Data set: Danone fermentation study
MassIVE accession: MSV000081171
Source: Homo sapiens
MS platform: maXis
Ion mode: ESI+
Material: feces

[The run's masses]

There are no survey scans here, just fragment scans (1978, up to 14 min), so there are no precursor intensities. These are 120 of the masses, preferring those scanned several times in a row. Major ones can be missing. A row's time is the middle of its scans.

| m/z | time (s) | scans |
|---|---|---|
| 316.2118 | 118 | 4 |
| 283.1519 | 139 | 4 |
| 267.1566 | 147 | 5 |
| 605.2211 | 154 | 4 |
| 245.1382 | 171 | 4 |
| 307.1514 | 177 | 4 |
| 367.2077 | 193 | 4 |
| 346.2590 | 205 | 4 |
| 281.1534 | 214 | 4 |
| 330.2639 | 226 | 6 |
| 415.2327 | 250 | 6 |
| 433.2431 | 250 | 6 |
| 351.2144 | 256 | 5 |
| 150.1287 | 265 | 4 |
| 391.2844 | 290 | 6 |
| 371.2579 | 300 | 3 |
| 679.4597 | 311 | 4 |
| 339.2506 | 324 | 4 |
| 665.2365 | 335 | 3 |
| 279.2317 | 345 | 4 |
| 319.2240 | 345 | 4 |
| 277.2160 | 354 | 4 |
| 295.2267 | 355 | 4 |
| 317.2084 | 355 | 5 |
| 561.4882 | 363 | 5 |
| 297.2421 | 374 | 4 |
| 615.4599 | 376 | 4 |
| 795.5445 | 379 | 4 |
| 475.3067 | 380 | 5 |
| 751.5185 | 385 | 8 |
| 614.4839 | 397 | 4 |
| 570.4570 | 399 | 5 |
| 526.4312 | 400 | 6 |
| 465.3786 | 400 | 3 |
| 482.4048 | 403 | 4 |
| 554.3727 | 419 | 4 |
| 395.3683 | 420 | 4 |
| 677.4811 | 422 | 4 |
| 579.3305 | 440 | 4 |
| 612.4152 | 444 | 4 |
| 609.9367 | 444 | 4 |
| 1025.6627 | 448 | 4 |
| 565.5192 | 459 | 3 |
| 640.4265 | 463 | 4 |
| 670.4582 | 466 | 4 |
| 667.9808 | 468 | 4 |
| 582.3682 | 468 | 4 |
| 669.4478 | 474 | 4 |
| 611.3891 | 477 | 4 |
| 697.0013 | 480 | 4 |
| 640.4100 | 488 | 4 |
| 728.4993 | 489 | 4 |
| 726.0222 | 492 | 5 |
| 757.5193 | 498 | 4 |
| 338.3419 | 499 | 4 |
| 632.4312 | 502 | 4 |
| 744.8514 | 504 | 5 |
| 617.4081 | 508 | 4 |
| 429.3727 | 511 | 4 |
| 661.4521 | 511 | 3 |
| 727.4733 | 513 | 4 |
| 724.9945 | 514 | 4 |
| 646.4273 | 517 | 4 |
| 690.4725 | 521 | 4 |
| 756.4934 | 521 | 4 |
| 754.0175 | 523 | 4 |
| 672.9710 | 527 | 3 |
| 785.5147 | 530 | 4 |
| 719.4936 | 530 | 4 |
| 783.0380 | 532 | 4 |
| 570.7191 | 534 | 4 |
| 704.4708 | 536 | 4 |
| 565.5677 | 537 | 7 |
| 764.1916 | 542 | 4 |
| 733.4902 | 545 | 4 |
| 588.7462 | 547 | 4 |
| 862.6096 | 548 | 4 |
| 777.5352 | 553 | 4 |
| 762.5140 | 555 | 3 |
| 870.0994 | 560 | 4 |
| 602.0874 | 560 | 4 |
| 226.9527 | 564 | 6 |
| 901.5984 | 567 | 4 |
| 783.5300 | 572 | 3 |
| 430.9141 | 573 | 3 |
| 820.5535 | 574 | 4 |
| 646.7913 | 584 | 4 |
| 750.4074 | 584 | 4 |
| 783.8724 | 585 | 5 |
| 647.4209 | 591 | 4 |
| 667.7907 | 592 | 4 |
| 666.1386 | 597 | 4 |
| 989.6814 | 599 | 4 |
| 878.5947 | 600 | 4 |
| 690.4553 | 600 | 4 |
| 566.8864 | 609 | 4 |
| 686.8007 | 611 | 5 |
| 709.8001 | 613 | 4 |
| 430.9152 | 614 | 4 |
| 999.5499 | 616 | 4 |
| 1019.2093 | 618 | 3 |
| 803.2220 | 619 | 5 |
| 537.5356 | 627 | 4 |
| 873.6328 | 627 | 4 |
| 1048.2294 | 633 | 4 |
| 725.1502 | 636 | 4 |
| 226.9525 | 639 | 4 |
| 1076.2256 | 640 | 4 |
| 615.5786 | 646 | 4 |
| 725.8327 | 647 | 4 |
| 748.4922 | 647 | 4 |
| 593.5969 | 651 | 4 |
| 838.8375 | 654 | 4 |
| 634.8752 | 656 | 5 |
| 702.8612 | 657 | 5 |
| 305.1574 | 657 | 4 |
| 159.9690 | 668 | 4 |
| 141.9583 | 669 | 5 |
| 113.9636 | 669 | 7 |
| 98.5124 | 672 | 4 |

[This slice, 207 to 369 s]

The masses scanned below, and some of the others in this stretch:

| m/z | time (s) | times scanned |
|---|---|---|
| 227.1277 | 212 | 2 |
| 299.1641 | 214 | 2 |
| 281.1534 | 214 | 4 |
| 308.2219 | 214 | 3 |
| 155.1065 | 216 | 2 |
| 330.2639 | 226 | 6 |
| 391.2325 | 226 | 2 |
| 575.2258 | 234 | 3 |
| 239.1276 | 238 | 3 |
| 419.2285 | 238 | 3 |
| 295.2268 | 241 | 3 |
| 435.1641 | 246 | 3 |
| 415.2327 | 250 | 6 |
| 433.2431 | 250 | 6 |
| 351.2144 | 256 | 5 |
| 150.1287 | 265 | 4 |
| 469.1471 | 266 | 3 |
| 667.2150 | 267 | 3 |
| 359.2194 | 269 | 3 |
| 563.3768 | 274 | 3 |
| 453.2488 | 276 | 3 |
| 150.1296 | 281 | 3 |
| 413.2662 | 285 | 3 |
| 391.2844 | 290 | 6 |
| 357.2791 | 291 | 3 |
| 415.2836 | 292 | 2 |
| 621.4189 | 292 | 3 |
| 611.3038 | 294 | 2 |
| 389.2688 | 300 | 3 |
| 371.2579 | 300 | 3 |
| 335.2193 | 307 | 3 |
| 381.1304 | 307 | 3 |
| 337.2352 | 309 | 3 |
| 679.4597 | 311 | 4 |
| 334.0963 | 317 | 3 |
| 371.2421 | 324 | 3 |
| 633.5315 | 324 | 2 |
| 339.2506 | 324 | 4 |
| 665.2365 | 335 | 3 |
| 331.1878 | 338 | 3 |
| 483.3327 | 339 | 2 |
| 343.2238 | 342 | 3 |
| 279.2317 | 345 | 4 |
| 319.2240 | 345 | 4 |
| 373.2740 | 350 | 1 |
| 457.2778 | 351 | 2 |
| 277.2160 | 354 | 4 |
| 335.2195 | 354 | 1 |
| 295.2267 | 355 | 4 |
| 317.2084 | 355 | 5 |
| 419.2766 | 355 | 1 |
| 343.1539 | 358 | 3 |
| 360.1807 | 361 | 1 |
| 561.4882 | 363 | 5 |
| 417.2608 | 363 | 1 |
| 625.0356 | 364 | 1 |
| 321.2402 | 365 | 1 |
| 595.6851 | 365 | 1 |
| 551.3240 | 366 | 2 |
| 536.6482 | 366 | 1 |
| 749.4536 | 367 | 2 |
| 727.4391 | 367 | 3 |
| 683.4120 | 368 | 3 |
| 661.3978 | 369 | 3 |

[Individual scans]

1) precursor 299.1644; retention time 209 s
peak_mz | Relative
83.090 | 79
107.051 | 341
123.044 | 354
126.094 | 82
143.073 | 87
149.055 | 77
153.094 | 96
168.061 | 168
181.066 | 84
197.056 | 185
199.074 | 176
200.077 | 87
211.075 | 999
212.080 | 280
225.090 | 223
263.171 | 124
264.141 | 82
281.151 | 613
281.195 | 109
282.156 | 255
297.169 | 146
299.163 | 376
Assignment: Composition C19H23O3+; not identified further.

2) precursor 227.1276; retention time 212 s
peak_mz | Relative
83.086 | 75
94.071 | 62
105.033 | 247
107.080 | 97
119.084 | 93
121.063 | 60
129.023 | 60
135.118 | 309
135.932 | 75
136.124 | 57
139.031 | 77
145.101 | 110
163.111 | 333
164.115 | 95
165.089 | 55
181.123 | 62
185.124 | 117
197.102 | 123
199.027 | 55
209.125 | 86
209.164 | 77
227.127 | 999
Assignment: Composition C12H19O4+; not identified further.

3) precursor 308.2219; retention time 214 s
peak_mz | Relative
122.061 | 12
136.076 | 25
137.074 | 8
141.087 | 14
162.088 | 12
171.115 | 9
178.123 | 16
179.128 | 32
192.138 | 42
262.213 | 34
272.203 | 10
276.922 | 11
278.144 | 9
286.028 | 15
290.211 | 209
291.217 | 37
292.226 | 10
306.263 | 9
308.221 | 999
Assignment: Ion C18H30NO3+, likely [M+H]+ of C18H29NO3; structure open. A better scan would help confirm this. Confidence 0.76.
Fragment ions:
  308.221 = precursor
  290.211 = C18H28NO2+ (loss of H2O)
  192.138 = C12H18NO+ (loss of C6H12O2)
  178.123 = C11H16NO+ (loss of C7H14O2)
  136.076 = C8H10NO+ (loss of C10H20O2)
Structure candidates for C18H29NO3 [M+H]+, most likely first:
  0.34 O=C(O)CC1(CN2CC3(CCCCC3)CC2=O)CCCCC1
  0.66 other

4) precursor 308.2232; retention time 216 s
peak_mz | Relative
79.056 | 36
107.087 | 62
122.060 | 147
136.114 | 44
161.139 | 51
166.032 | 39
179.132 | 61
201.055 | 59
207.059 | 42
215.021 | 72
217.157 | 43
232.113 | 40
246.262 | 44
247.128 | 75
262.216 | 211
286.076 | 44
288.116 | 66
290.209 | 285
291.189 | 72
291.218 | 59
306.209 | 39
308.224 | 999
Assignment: Ion formula probably C18H30NO3+.

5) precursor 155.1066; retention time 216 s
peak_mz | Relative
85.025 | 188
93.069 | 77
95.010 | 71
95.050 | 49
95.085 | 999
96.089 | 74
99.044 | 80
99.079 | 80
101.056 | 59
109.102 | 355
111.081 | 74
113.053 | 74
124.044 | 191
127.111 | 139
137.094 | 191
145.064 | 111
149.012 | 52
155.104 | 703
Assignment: Precursor loses CO to 127.111, C2H4O2 to 95.085. Small ions: 111.081 C7H11O+, 95.085 C7H11+, 93.069 C7H9+. No confident formula. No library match.

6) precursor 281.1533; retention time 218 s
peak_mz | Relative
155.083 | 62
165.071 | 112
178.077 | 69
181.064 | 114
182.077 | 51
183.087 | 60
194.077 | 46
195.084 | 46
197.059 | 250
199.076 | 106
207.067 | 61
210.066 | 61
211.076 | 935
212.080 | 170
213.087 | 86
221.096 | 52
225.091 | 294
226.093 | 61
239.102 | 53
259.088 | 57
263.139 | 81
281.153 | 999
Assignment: Composition C19H21O2+; not identified further. A better scan would help confirm this. Confidence 0.93.
Fragment ions:
  281.153 = precursor
  225.091 = C15H13O2+ (loss of C4H8)
  221.096 = C16H13O+ (loss of C3H8O)
  211.076 = C14H11O2+ (loss of C5H10)
  199.076 = C13H11O2+ (loss of C6H10)
  197.059 = C13H9O2+ (loss of C6H12)
  181.064 = C13H9O+ (loss of C6H12O)
Structure candidates for C19H20O2 [M+H]+, most likely first:
  0.28 4-O-Methylhonokiol, C=CCc1ccc(O)c(-c2ccc(OC)c(CC=C)c2)c1
  0.10 1-methoxy-2-(4-prop-2-enoxyphenyl)-4-prop-2-enylbenzene, C=CCOc1ccc(-c2cc(CC=C)ccc2OC)cc1
  0.04 4-(4-methoxy-3-prop-2-enylphenyl)-2-prop-2-enylphenol, C=CCc1cc(-c2ccc(OC)c(CC=C)c2)ccc1O
  0.04 [1,1'-Biphenyl]-4-ol, 2'-methoxy-3,5'-di-2-propenyl-, C=CCc1ccc(OC)c(-c2ccc(O)c(CC=C)c2)c1
  0.03 2-(2-methoxy-5-prop-2-enylphenyl)-4-prop-2-enylphenol, C=CCc1ccc(O)c(-c2cc(CC=C)ccc2OC)c1
  0.51 other

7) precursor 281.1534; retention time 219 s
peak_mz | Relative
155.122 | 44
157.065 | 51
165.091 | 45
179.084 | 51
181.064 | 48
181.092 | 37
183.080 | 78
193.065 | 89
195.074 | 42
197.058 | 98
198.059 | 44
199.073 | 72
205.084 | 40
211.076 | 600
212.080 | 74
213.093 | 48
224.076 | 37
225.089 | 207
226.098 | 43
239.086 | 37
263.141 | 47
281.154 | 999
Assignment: Ion C19H21O2+, likely [M+H]+ of C19H20O2; structure open. A better scan would help confirm this. Confidence 0.71.
Fragment ions:
  281.154 = precursor
  211.076 = C14H11O2+ (loss of C5H10)
  193.065 = C14H9O+ (loss of C5H12O)
  183.080 = C13H11O+ (loss of C6H10O)
  181.064 = C13H9O+ (loss of C6H12O)
  179.084 = C14H11+ (loss of C5H10O2)
  165.091 = C10H13O2+ (loss of C9H8)
  157.065 = C11H9O+ (loss of C8H12O)

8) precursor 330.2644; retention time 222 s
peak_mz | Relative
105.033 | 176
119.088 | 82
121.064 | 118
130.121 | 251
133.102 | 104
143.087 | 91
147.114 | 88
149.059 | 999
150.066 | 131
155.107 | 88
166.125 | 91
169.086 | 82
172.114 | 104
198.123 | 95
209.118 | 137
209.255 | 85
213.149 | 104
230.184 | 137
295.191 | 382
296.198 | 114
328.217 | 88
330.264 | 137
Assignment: Composition C18H36NO4+; not identified further. A better scan would help confirm this. Confidence 0.96.
Fragment ions:
  330.264 = precursor
  213.149 = C12H21O3+ (loss of C6H15NO)
  169.086 = C9H13O3+
  155.107 = C9H15O2+ (loss of C9H21NO2)
  149.059 = C9H9O2+
  133.102 = C10H13+
  121.064 = C8H9O+
  105.033 = C7H5O+

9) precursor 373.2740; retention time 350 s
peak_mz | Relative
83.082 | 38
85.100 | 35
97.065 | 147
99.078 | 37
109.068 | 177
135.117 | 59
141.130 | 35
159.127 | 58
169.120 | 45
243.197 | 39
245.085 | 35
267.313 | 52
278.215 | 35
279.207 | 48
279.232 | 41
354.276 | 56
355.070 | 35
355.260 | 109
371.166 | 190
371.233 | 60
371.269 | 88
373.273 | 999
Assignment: Ion formula probably C24H37O3+.

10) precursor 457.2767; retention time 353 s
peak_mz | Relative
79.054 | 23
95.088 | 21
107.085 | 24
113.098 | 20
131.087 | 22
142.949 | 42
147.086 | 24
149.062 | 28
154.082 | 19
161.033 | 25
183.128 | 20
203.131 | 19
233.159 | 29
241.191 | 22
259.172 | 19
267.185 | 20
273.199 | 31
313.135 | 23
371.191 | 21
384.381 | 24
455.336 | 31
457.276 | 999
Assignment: Composition C22H42NaO8+; not identified further. Another ion of the same compound would help confirm this.

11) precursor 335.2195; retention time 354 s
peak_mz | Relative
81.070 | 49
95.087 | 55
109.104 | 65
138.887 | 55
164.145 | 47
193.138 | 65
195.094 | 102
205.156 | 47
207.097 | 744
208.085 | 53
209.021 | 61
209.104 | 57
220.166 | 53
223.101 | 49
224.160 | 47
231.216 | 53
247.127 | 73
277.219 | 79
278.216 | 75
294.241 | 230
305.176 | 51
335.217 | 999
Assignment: Ion formula probably C18H32NaO4+.

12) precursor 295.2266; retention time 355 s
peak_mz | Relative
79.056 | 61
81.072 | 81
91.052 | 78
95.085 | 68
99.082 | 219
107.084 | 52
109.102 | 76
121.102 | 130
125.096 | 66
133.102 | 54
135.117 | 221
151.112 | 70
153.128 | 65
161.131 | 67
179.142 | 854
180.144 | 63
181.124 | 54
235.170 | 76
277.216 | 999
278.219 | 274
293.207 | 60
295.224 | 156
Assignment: Lipid FA 18:3;O (C18H30O3, [M+H]+), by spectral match. The places of the oxygens and of any double bond are not determined. Belongs to fatty acid.
Fragment ions:
  295.224 = precursor
  277.216 = C18H29O2+ (loss of H2O)
  235.170 = C15H23O2+ (loss of C3H8O)
  179.142 = C12H19O+ (loss of C6H12O2)
  153.128 = C10H17O+ (loss of C8H14O2)
  151.112 = C10H15O+ (loss of C8H16O2)
  135.117 = C10H15+ (loss of C8H16O3)
  133.102 = C10H13+ (loss of C8H18O3)
  121.102 = C9H13+ (loss of C9H18O3)
  95.085 = C7H11+

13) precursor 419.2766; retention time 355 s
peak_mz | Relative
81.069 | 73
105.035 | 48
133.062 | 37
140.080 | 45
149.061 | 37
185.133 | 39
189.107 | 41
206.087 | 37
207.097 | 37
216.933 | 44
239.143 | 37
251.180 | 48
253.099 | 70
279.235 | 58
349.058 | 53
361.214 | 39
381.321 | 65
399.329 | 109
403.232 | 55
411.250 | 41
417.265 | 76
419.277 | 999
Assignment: Ion formula probably C25H39O5+. A better scan would help confirm this.

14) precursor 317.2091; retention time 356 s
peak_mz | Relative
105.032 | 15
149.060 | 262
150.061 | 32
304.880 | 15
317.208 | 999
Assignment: Comes out with scan 12, and together they fit one molecule, C18H30O3, as [M+H]+ there and [M+Na]+ here. That would make the ion C18H30NaO3+.
Fragment ions:
  317.208 = precursor
  149.060 = C9H9O2+
  105.032 = C5H6NaO+

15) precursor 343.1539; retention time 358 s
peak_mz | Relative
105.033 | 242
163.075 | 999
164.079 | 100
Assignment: Likely Di(propylene glycol) dibenzoate, CC(COCC(C)OC(=O)c1ccccc1)OC(=O)c1ccccc1 or a close isomer (C20H22O5, [M+H]+). Confidence 0.84. Likely class: Benzene and substituted derivatives.
Fragment ions:
  163.075 = C10H11O2+ (loss of C10H12O3)
  105.033 = C7H5O+
Structure candidates for C20H22O5 [M+H]+, most likely first:
  0.34 Di(propylene glycol) dibenzoate, CC(COCC(C)OC(=O)c1ccccc1)OC(=O)c1ccccc1
  0.11 2-(2-benzoyloxypropoxy)propyl benzoate, CC(COC(=O)c1ccccc1)OCC(C)OC(=O)c1ccccc1
  0.10 3-(3-benzoyloxypropoxy)propyl benzoate, O=C(OCCCOCCCOC(=O)c1ccccc1)c1ccccc1
  0.09 2-(1-benzoyloxypropan-2-yloxy)propyl benzoate, CC(COC(=O)c1ccccc1)OC(C)COC(=O)c1ccccc1
  0.36 other

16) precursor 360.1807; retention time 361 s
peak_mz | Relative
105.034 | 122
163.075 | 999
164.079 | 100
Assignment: Tentatively Di(propylene glycol) dibenzoate, CC(COCC(C)OC(=O)c1ccccc1)OC(=O)c1ccccc1 (C20H22O5, [M+NH4]+). Confidence 0.51. Likely class: Benzene and substituted derivatives.
Fragment ions:
  163.075 = C10H11O2+ (loss of C10H15NO3)
  105.034 = C7H5O+
Structure candidates for C20H22O5 [M+NH4]+, most likely first:
  0.51 Di(propylene glycol) dibenzoate, CC(COCC(C)OC(=O)c1ccccc1)OC(=O)c1ccccc1
  0.14 2-(2-benzoyloxypropoxy)propyl benzoate, CC(COC(=O)c1ccccc1)OCC(C)OC(=O)c1ccccc1
  0.06 2-(1-benzoyloxypropan-2-yloxy)propyl benzoate, CC(COC(=O)c1ccccc1)OC(C)COC(=O)c1ccccc1
  0.04 3-(3-benzoyloxypropoxy)propyl benzoate, O=C(OCCCOCCCOC(=O)c1ccccc1)c1ccccc1
  0.25 other

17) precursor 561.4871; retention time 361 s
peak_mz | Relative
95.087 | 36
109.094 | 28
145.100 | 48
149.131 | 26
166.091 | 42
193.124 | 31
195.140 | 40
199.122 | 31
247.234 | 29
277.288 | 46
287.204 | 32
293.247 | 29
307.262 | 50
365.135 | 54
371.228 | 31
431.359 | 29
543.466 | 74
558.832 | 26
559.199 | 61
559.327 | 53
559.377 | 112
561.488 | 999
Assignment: Ion formula probably C36H65O4+. A better scan would help confirm this.

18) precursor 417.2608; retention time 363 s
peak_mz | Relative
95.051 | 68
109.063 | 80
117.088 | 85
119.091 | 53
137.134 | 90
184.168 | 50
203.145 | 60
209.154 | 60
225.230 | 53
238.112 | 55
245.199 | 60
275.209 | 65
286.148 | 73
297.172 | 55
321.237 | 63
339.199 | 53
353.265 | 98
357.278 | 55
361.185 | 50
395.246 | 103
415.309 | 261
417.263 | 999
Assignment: Ion formula probably C23H38NaO5+. A better scan would help confirm this.

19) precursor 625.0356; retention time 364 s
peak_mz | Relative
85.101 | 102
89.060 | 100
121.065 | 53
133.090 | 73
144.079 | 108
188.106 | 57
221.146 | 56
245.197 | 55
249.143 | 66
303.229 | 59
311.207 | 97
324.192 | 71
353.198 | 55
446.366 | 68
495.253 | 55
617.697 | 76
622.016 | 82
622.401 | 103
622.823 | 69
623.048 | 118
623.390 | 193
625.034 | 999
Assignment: Small ions: 89.060 C4H9O2+, 85.101 C6H13+. Possible markers: 89.060 (polyethylene glycol unit). No confident formula. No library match.

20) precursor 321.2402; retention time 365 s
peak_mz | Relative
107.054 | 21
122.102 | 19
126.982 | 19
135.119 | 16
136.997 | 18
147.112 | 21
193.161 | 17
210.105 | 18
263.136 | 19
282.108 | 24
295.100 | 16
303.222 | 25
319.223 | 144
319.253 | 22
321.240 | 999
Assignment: Ion formula probably C20H33O3+. A better scan would help confirm this.

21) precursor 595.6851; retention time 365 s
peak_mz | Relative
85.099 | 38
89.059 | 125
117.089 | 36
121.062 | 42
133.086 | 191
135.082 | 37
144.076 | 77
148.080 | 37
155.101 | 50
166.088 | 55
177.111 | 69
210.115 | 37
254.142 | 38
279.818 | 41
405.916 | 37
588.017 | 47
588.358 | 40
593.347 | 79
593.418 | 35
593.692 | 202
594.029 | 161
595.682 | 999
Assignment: Small ions: 144.076 C5H10N3O2+, 133.086 C6H13O3+, 89.059 C4H9O2+. Possible markers: 133.086 (polyethylene glycol unit), 89.059 (polyethylene glycol unit). No confident formula. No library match.

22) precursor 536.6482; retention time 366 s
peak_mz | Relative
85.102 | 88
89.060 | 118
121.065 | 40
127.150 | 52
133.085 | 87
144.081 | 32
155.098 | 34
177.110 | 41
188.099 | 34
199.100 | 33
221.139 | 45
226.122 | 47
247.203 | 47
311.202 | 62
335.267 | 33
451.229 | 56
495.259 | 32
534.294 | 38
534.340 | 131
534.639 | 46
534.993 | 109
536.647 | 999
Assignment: Small ions: 144.081 C10H10N+, 121.065 C8H9O+, 89.060 C4H9O2+, 85.102 C6H13+. Possible markers: 89.060 (polyethylene glycol unit). No confident formula. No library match.

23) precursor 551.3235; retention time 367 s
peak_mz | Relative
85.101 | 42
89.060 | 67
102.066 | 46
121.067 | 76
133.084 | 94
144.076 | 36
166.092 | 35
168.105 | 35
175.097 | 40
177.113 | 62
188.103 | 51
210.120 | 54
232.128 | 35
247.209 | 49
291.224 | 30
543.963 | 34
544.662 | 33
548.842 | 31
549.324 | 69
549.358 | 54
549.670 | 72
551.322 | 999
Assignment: Small ions: 144.076 C5H10N3O2+, 89.060 C4H9O2+, 85.101 C6H13+. Possible markers: 89.060 (polyethylene glycol unit). No confident formula. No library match.

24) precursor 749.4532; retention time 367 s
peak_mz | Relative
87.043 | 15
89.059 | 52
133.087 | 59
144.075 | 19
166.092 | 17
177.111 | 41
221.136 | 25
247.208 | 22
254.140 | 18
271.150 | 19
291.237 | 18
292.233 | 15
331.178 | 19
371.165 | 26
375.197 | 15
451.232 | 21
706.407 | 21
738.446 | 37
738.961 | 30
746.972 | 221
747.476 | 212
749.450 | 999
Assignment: Small ions: 133.087 C6H13O3+, 87.043 C4H7O2+. Possible markers: 133.087 (polyethylene glycol unit). No confident formula. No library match.

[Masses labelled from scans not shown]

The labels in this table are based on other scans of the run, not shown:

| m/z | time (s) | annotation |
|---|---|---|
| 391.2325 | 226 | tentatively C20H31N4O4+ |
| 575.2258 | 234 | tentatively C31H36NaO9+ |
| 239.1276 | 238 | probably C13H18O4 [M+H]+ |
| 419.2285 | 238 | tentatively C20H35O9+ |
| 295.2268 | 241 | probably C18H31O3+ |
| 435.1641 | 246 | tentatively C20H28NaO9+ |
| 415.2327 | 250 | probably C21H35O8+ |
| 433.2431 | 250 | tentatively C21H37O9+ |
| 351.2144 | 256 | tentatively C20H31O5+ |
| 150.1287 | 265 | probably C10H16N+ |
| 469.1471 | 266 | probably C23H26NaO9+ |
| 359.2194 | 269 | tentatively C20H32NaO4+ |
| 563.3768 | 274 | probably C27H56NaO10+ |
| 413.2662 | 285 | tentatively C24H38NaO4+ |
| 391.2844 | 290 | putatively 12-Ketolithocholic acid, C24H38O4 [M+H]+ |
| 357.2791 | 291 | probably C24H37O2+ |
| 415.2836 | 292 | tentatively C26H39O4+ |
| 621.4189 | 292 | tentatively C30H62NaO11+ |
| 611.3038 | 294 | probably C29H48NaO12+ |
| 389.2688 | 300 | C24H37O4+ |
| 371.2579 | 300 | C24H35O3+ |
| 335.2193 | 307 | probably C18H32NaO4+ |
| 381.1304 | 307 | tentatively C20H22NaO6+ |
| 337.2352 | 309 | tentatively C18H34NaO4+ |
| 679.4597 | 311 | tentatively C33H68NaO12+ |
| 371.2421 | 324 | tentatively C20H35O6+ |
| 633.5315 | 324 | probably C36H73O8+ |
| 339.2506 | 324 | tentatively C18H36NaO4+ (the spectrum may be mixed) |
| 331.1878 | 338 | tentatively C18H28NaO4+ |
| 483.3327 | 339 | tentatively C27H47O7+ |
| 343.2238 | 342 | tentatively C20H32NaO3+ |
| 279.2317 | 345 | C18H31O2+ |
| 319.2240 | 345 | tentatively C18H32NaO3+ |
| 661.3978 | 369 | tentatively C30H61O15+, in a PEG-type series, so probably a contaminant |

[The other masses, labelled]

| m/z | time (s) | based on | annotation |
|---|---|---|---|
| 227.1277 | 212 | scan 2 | probably C12H19O4+ |
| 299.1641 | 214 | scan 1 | probably C19H23O3+ |
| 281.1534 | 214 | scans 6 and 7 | probably C19H20O2 [M+H]+ |
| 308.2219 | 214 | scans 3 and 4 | probably C18H29NO3 [M+H]+ |
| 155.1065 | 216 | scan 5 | unlabelled |
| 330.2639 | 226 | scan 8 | probably C18H36NO4+ |
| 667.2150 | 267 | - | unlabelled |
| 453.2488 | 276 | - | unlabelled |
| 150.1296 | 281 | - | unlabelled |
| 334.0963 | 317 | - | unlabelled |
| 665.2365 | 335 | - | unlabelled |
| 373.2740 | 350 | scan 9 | tentatively C24H37O3+ |
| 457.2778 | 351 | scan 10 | probably C22H42NaO8+ |
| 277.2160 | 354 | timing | probably [M+H-H2O]+ of the molecule that gives 295.2267 (putatively FA 18:3;O) |
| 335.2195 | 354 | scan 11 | tentatively C18H32NaO4+ |
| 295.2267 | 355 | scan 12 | putatively FA 18:3;O, C18H30O3 [M+H]+ |
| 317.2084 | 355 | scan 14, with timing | probably [M+Na]+ of the molecule that gives 295.2267 (putatively FA 18:3;O) |
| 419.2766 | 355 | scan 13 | tentatively C25H39O5+ |
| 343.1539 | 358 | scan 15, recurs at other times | likely Di(propylene glycol) dibenzoate or an isomer, C20H22O5 [M+H]+, usually a lab contaminant (perhaps background, or a peak's tail) |
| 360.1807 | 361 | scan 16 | tentatively Di(propylene glycol) dibenzoate, C20H22O5 [M+NH4]+, usually a lab contaminant |
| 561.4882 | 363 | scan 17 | tentatively C36H65O4+ |
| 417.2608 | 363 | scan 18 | tentatively C23H38NaO5+ |
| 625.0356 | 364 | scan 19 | unlabelled |
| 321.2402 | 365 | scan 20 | tentatively C20H33O3+ |
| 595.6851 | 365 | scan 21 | unlabelled |
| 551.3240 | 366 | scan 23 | unlabelled |
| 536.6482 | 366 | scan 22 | unlabelled |
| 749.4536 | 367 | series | likely a PEG-type polymer or detergent, one of a series 44.026 Da apart in neutral mass |
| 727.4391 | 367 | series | likely a PEG-type polymer or detergent, one of a series 44.026 Da apart in neutral mass |
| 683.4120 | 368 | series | likely a PEG-type polymer or detergent, one of a series 44.026 Da apart in neutral mass |

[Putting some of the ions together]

- At 355 s, 3 masses probably come from one molecule, putatively FA 18:3;O (C18H30O3): 295.2267 [M+H]+, 317.2084 [M+Na]+ and 277.2160 [M+H-H2O]+.